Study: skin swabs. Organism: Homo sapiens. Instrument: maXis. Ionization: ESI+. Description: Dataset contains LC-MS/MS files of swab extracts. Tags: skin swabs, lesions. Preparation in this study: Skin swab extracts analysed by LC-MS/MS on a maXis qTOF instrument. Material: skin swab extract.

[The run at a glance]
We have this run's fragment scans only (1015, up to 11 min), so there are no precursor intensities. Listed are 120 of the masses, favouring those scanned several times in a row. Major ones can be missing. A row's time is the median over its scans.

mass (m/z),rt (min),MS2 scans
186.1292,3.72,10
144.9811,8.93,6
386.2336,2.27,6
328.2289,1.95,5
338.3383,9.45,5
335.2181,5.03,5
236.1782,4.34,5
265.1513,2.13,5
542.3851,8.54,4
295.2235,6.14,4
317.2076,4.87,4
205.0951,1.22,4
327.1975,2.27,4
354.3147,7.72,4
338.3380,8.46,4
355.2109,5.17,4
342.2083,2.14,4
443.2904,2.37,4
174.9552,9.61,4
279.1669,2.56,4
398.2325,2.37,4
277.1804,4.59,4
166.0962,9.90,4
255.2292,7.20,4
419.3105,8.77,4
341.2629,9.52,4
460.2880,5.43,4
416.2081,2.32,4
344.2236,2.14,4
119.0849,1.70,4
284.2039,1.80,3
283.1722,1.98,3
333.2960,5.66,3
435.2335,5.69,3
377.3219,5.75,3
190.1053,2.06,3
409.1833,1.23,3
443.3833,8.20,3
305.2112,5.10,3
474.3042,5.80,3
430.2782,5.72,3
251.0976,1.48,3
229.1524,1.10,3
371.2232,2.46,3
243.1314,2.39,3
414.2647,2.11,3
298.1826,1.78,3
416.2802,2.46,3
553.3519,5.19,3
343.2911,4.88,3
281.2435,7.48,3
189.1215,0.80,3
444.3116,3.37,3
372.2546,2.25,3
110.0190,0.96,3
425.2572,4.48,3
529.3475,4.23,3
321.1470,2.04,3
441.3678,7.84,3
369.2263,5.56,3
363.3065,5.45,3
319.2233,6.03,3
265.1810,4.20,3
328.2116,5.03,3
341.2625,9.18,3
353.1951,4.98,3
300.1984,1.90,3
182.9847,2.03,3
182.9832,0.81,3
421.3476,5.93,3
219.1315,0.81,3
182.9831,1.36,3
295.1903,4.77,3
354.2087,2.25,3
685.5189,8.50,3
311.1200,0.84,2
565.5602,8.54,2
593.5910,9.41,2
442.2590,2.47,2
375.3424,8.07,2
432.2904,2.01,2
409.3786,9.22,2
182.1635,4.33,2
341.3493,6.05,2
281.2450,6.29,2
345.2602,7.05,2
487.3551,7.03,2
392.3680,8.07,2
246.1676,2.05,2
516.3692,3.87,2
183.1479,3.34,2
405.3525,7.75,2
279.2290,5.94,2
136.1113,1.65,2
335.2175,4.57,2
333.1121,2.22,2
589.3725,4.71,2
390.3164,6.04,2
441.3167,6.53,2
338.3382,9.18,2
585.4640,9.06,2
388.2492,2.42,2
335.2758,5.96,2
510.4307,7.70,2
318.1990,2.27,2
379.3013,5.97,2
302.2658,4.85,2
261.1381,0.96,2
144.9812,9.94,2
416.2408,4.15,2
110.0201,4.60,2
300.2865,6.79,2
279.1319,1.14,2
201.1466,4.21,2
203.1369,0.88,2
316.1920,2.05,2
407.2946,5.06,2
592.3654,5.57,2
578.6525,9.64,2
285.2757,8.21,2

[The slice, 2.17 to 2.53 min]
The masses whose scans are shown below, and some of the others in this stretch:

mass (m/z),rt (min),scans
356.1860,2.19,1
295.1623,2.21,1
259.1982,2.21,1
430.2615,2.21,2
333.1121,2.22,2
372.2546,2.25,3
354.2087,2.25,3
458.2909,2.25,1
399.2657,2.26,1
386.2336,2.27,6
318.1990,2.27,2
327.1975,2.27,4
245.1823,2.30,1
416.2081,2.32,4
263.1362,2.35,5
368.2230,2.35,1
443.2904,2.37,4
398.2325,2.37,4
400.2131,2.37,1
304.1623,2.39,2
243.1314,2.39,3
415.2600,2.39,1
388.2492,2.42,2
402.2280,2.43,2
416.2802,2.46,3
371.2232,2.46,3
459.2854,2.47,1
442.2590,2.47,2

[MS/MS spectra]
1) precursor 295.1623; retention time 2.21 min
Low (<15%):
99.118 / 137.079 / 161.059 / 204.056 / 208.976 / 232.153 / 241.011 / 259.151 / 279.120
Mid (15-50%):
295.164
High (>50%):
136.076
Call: C15H23N2O4+; most likely C15H22N2O4 as [M+H]+. No structure assigned. A better scan would help confirm this. Estimated probability 0.83.
Chance of each structure for C15H22N2O4 [M+H]+: 0.11 H-Tyr-Leu-OH, CC(C)CC(NC(=O)C(N)Cc1ccc(O)cc1)C(=O)O; 0.04 H-Tyr-Ile-OH, CCC(C)C(NC(=O)C(N)Cc1ccc(O)cc1)C(=O)O; 0.85 other
Assigned peaks: 99.118 C7H15+ loss of C8H8N2O4; 136.076 C8H10NO+ loss of C7H13NO3; 161.059 C10H9O2+ loss of C5H14N2O2; 295.164 C15H23N2O4+ precursor

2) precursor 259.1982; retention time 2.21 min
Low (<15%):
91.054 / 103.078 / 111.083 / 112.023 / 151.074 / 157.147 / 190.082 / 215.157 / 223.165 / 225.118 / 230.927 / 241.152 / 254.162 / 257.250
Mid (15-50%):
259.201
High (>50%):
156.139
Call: C13H27N2O3+; most likely C13H26N2O3 as [M+H]+. No structure assigned. A better scan would help confirm this. Estimated probability 0.74.
Assigned peaks: 91.054 C7H7+; 156.139 C9H18NO+ loss of C4H9NO2; 259.201 C13H27N2O3+ precursor

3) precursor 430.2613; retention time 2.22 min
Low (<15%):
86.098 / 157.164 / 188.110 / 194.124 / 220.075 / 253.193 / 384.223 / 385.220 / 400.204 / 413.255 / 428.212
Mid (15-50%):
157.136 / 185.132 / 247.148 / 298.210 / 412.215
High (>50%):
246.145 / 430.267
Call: Mass differences fit C2H6O to 384.223. Fragments with one fitting formula: 86.098 C5H12N+.

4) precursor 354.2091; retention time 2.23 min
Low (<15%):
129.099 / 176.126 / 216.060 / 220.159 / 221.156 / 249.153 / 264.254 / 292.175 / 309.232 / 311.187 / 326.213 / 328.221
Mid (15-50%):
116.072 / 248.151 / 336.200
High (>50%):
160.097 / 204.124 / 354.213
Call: C15H32NO8+; most likely C15H31NO8 as [M+H]+. No structure assigned. A better scan would help confirm this. Estimated probability 0.87.
Assigned peaks: 116.072 C5H10NO2+; 160.097 C7H14NO3+ loss of C8H18O5; 176.126 C8H18NO3+ loss of C7H14O5; 204.124 C9H18NO4+ loss of C6H14O4; 248.151 C11H22NO5+ loss of C4H10O3; 292.175 C13H26NO6+ loss of C2H6O2; 326.213 C14H32NO7+ loss of CO; 336.200 C15H30NO7+ loss of H2O; 354.213 C15H32NO8+ precursor

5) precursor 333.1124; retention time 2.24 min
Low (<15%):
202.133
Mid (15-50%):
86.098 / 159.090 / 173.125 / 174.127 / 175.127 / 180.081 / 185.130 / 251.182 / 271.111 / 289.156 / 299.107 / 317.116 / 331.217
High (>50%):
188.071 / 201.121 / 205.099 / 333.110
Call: Fragments with one fitting formula: 86.098 C5H12N+.

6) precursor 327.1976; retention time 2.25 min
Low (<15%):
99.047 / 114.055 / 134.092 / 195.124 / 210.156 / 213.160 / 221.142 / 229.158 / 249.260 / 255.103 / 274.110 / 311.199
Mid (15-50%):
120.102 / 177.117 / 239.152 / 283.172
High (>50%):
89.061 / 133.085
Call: [M+H]+ of C14H30O8; best candidate, uncertain: heptaethylene glycol, OCCOCCOCCOCCOCCOCCOCCO. A better scan would help confirm this. Estimated probability 0.65.
Chance of each structure for C14H30O8 [M+H]+: 0.65 heptaethylene glycol, OCCOCCOCCOCCOCCOCCOCCO; 0.35 other
Assigned peaks: 89.061 C4H9O2+; 133.085 C6H13O3+ loss of C8H18O5; 195.124 C8H19O5+ loss of C6H12O3; 283.172 C12H27O7+ loss of C2H4O

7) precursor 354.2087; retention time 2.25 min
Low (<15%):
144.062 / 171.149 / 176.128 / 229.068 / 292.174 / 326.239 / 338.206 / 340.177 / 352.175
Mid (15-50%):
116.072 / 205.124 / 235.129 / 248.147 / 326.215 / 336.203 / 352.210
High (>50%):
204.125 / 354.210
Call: C15H32NO8+; most likely C15H31NO8 as [M+H]+. No structure assigned. A better scan would help confirm this. Estimated probability 0.88.
Assigned peaks: 116.072 C5H10NO2+; 176.128 C8H18NO3+ loss of C7H14O5; 204.125 C9H18NO4+ loss of C6H14O4; 205.124 C13H17O2+; 248.147 C11H22NO5+ loss of C4H10O3; 292.174 C13H26NO6+ loss of C2H6O2; 326.215 C14H32NO7+ loss of CO; 336.203 C15H30NO7+ loss of H2O; 354.210 C15H32NO8+ precursor

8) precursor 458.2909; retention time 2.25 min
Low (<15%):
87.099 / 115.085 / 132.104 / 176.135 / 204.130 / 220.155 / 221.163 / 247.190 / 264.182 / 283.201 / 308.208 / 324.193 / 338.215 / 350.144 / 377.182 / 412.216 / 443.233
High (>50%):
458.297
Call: Best ion formula, uncertain: C20H44NO10+. A better scan would help confirm this. Estimated probability 0.72.
Chance of each structure for C20H43NO10 [M+H]+: 0.17 OCCOCCOCCOCCNCCOCCOCCOCCOCCOCCO; 0.83 other
Assigned peaks: 220.155 C10H22NO4+; 247.190 C13H27O4+; 264.182 C12H26NO5+ loss of C8H18O5; 308.208 C14H30NO6+ loss of C6H14O4; 338.215 C15H32NO7+ loss of C5H12O3; 458.297 C20H44NO10+ precursor

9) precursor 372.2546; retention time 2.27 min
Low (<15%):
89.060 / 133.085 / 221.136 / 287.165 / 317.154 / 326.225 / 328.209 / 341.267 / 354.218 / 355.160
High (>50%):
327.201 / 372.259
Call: Candidate ion formulas, none certain: C20H38NO3S+, score 0.11.

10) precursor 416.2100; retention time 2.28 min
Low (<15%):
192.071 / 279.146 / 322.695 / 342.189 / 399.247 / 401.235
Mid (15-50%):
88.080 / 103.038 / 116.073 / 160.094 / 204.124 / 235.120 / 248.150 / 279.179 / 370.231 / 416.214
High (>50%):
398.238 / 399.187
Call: Mass differences fit NH3 to 399.187. Fragments with one fitting formula: 103.038 C4H7O3+.

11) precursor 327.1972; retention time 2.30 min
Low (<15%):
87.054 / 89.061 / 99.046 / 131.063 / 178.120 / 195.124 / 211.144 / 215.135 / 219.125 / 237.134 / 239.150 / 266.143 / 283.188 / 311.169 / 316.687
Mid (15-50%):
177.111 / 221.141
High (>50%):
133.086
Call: Fragments with one fitting formula: 89.061 C4H9O2+, 87.054 C3H7N2O+.

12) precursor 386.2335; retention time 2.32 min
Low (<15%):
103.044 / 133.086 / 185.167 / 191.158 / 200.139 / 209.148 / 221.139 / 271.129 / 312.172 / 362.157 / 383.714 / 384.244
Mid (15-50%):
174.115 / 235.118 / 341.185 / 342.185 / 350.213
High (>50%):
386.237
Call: Mass differences fit 2 H2O to 350.213.

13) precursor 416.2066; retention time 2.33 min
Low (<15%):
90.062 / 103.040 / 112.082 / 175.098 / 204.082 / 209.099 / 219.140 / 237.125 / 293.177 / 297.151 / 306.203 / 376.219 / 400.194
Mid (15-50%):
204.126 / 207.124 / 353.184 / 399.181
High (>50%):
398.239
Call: Mass differences fit NH3 to 399.181.

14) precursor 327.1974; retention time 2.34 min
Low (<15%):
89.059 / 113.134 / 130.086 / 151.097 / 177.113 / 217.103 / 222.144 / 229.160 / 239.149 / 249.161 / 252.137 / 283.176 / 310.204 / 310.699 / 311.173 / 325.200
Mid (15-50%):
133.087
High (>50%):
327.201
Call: [M+H]+ of C14H30O8; best candidate, uncertain: heptaethylene glycol, OCCOCCOCCOCCOCCOCCOCCO. Estimated probability 0.58.
Chance of each structure for C14H30O8 [M+H]+: 0.58 heptaethylene glycol, OCCOCCOCCOCCOCCOCCOCCO; 0.42 other
Assigned peaks: 89.059 C4H9O2+; 113.134 C8H17+; 133.087 C6H13O3+ loss of C8H18O5; 151.097 C6H15O4+ loss of C8H16O4; 177.113 C8H17O4+ loss of C6H14O4; 239.149 C10H23O6+ loss of C4H8O2; 283.176 C12H27O7+ loss of C2H4O; 311.173 C13H27O8+ loss of CH4; 327.201 C14H31O8+ precursor

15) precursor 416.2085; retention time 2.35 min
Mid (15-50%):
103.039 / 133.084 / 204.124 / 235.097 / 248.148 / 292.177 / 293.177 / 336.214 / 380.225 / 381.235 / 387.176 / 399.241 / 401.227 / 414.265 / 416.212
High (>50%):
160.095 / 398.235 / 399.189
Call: No confident match or formula.

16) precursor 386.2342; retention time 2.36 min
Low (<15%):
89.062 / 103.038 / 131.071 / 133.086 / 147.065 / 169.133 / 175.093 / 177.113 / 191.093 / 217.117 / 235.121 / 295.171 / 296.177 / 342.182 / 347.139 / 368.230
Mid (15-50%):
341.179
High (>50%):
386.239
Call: Mass differences fit C2H7N to 341.179. Fragments with one fitting formula: 103.038 C4H7O3+.

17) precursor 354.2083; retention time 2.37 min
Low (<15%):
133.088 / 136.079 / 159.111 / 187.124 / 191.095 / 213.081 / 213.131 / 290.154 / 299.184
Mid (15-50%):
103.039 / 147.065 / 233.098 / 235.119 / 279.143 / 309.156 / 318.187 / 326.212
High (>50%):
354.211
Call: Best ion formula, uncertain: C15H32NO8+. A better scan would help confirm this.

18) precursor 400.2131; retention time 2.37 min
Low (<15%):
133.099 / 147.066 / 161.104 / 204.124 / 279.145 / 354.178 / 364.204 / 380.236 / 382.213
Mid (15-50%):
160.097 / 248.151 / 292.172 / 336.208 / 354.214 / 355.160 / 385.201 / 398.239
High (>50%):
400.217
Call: Not annotated.

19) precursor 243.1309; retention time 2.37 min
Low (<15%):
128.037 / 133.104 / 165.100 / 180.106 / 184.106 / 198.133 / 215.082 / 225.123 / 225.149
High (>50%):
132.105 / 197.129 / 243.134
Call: Tentatively Pyroglutamylleucine, CC(C)CC(NC(=O)C1CCC(=O)N1)C(=O)O or a related isomer (C11H18N2O4, [M+H]+). A better scan would help confirm this. Estimated probability 0.50.
Chance of each structure for C11H18N2O4 [M+H]+: 0.39 Pyroglutamylleucine, CC(C)CC(NC(=O)C1CCC(=O)N1)C(=O)O; 0.08 PyroglutamylIsoleucine, CCC(C)C(NC(=O)C1CCC(=O)N1)C(=O)O; 0.53 other
Assigned peaks: 197.129 C10H17N2O2+ loss of CH2O2; 225.123 C11H17N2O3+ loss of H2O; 243.134 C11H19N2O4+ precursor

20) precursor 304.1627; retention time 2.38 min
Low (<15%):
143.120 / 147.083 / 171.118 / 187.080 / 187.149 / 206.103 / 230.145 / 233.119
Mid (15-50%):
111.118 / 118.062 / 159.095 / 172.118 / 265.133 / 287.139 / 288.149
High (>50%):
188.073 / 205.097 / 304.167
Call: Best ion formula, uncertain: C16H22N3O3+. Estimated probability 0.70.
Assigned peaks: 111.118 C8H15+ loss of C8H7N3O3; 171.118 C13H15+ loss of C3H7N3O3; 187.149 C14H19+ loss of C2H3N3O3; 205.097 C11H13N2O2+ loss of C5H9NO; 233.119 C14H17O3+ loss of C2H5N3; 287.139 C16H19N2O3+ loss of NH3; 304.167 C16H22N3O3+ precursor

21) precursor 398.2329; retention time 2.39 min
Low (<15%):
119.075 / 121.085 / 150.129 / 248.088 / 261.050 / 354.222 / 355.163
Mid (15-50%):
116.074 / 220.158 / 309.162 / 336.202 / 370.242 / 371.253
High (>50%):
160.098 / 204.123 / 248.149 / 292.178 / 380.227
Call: C17H36NO9+; most likely C17H35NO9 as [M+H]+. No structure assigned. A better scan would help confirm this. Estimated probability 0.74.
Assigned peaks: 121.085 C5H13O3+; 150.129 C10H16N+; 160.098 C7H14NO3+; 204.123 C9H18NO4+ loss of C8H18O5; 248.149 C11H22NO5+ loss of C6H14O4; 292.178 C13H26NO6+ loss of C4H10O3; 336.202 C15H30NO7+ loss of C2H6O2; 370.242 C16H36NO8+ loss of CO; 380.227 C17H34NO8+ loss of H2O

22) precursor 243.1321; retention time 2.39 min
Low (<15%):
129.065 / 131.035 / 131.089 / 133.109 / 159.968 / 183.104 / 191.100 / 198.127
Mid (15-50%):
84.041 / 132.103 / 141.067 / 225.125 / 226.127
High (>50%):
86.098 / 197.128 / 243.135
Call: C11H19N2O4+; most likely C11H18N2O4 as [M+H]+. No structure assigned. Estimated probability 0.81.
Chance of each structure for C11H18N2O4 [M+H]+: 0.07 3-(5-butan-2-yl-3,6-dioxopiperazin-2-yl)propanoic acid, CCC(C)C1NC(=O)C(CCC(=O)O)NC1=O; 0.06 PyroglutamylIsoleucine, CCC(C)C(NC(=O)C1CCC(=O)N1)C(=O)O; 0.05 Pyroglutamylleucine, CC(C)CC(NC(=O)C1CCC(=O)N1)C(=O)O; 0.82 other
Assigned peaks: 86.098 C5H12N+ loss of C6H7NO4; 129.065 C5H9N2O2+ loss of C6H10O2; 132.103 C6H14NO2+ loss of C5H5NO2; 141.067 C6H9N2O2+ loss of C5H10O2; 197.128 C10H17N2O2+ loss of CH2O2; 225.125 C11H17N2O3+ loss of H2O; 243.135 C11H19N2O4+ precursor

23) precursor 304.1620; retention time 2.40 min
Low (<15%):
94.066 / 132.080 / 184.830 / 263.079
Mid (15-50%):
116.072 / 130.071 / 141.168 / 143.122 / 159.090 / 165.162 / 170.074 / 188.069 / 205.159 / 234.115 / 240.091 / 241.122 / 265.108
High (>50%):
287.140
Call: Best ion formula, uncertain: C16H22N3O3+. A better scan would help confirm this. Estimated probability 0.71.
Assigned peaks: 94.066 C6H8N+; 116.072 C5H10NO2+ loss of C11H12N2O; 132.080 C9H10N+ loss of C7H12N2O3; 159.090 C10H11N2+ loss of C6H11NO3; 188.069 C11H10NO2+ loss of C5H12N2O; 205.159 C14H21O+ loss of C2HN3O2; 287.140 C16H19N2O3+ loss of NH3

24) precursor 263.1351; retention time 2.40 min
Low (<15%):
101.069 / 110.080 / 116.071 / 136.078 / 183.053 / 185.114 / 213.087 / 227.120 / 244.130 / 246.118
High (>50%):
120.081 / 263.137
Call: Fragments with one fitting formula: 116.071 C5H10NO2+, 101.069 C4H9N2O+.

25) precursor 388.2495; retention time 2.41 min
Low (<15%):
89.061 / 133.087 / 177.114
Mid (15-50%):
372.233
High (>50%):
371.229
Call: Best ion formula, uncertain: C16H38NO9+. This ion alone may not settle the call. Estimated probability 0.78.
Assigned peaks: 89.061 C4H9O2+; 133.087 C6H13O3+; 371.229 C16H35O9+ loss of NH3

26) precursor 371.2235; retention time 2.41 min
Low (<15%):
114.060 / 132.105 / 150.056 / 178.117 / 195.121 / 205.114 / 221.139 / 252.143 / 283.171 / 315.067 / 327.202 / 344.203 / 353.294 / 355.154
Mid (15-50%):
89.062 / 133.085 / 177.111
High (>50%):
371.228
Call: Best ion formula, uncertain: C16H35O9+. Estimated probability 0.57.
Assigned peaks: 133.085 C6H13O3+; 177.111 C8H17O4+ loss of C8H18O5; 195.121 C8H19O5+ loss of C8H16O4; 221.139 C10H21O5+ loss of C6H14O4; 327.202 C14H31O8+ loss of C2H4O; 371.228 C16H35O9+ precursor

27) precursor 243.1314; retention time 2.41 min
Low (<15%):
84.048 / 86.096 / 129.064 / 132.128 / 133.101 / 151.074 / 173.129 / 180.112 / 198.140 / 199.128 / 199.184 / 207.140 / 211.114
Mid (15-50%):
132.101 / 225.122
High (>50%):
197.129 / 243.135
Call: Tentatively Pyroglutamylleucine, CC(C)CC(NC(=O)C1CCC(=O)N1)C(=O)O or a related isomer (C11H18N2O4, [M+H]+). Estimated probability 0.51.
Chance of each structure for C11H18N2O4 [M+H]+: 0.43 Pyroglutamylleucine, CC(C)CC(NC(=O)C1CCC(=O)N1)C(=O)O; 0.09 PyroglutamylIsoleucine, CCC(C)C(NC(=O)C1CCC(=O)N1)C(=O)O; 0.48 other
Assigned peaks: 86.096 C5H12N+ loss of C6H7NO4; 129.064 C5H9N2O2+ loss of C6H10O2; 132.101 C6H14NO2+ loss of C5H5NO2; 133.101 C10H13+ loss of CH6N2O4; 151.074 C9H11O2+ loss of C2H8N2O2; 173.129 C8H17N2O2+ loss of C3H2O2; 197.129 C10H17N2O2+ loss of CH2O2; 225.122 C11H17N2O3+ loss of H2O; 243.135 C11H19N2O4+ precursor

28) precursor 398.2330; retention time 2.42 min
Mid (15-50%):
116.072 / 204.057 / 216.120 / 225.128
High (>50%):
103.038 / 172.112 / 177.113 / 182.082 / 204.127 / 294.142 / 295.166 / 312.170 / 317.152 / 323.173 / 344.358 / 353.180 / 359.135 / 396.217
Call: Best ion formula, uncertain: C17H36NO9+. A better scan would help confirm this.

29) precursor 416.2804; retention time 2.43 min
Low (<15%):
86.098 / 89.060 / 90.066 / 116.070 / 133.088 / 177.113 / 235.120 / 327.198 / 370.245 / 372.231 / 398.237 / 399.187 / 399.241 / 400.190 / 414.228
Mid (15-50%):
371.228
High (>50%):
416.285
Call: Fragments with one fitting formula: 89.060 C4H9O2+. Candidate ion formulas, none certain: C22H42NO4S+, score 0.24.

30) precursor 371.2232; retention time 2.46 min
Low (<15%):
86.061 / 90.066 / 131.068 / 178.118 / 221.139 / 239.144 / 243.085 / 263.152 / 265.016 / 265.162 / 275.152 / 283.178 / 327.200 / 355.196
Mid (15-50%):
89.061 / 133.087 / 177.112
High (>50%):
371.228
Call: Likely Octaethylene glycol, OCCOCCOCCOCCOCCOCCOCCOCCO (C16H34O9, [M+H]+). Estimated probability 0.86.
Chance of each structure for C16H34O9 [M+H]+: 0.86 Octaethylene glycol, OCCOCCOCCOCCOCCOCCOCCOCCO; 0.14 other
Assigned peaks: 89.061 C4H9O2+ from *CCOCCO; 131.068 C6H11O3+; 133.087 C6H13O3+ from *CCOCCOCCO; 177.112 C8H17O4+ from *CCOCCOCCOCCO; 221.139 C10H21O5+ from *CCOCCOCCOCCOCCO; 265.162 C12H25O6+ from *CCOCCOCCOCCOCCOCCO; 283.178 C12H27O7+ from *OCCOCCOCCOCCOCCOCCO; 327.200 C14H31O8+ loss of C2H4O; 355.196 C15H31O9+ loss of CH4; 371.228 C16H35O9+ precursor

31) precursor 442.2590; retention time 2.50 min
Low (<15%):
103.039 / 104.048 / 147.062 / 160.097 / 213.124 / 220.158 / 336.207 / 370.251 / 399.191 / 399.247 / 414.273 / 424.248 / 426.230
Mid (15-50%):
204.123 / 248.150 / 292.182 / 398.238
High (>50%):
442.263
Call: Best ion formula, uncertain: C19H40NO10+. A better scan would help confirm this. Estimated probability 0.67.
Chance of each structure for C19H39NO10 [M+H]+: 0.12 O=CN(CCOCCOCCOCCO)CCOCCOCCOCCOCCO (in silico); 0.88 other
Assigned peaks: 103.039 C4H7O3+; 104.048 C7H6N+; 160.097 C7H14NO3+; 204.123 C9H18NO4+; 248.150 C11H22NO5+ loss of C8H18O5; 398.238 C17H36NO9+ loss of C2H4O; 414.273 C18H40NO9+ loss of CO; 426.230 C18H36NO10+ loss of CH4; 442.263 C19H40NO10+ precursor

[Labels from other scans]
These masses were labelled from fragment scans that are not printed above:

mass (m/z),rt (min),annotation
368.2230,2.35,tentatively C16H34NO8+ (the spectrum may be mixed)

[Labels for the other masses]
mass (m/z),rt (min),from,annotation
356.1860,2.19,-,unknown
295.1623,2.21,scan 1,probably C15H22N2O4 [M+H]+
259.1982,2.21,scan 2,probably C13H26N2O3 [M+H]+
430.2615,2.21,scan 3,unknown
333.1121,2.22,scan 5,unknown
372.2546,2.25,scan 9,unknown
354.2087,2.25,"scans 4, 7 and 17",probably C15H31NO8 [M+H]+
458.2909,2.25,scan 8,tentatively C20H44NO10+
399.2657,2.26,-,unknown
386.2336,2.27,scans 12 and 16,unknown
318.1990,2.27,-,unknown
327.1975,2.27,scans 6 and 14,"tentatively heptaethylene glycol, C14H30O8 [M+H]+, usually a lab contaminant"
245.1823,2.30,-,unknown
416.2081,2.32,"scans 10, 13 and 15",unknown
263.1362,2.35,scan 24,unknown
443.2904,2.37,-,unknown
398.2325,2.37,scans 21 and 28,probably C17H35NO9 [M+H]+
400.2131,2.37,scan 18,unknown
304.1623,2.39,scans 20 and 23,tentatively C16H22N3O3+
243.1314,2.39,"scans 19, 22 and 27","tentatively Pyroglutamylleucine or an isomer, C11H18N2O4 [M+H]+"
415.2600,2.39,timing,probably [M+NH4]+ of the molecule that gives 398.2325 (C17H35NO9)
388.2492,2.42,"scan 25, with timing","probably [M+NH4]+ of the molecule that gives 371.2232 (likely Octaethylene glycol), usually a lab contaminant"
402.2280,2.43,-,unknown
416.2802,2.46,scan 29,unknown
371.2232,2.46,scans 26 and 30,"likely Octaethylene glycol, C16H34O9 [M+H]+, usually a lab contaminant"
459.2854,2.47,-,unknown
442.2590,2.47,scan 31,tentatively C19H40NO10+

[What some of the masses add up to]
- At 2.37 min, 2 masses probably come from one molecule, C17H35NO9: 398.2325 [M+H]+ and 415.2600 [M+NH4]+.
- At 2.46 min, 2 masses probably come from one molecule, likely Octaethylene glycol (C16H34O9), usually a lab contaminant: 371.2232 [M+H]+ and 388.2492 [M+NH4]+.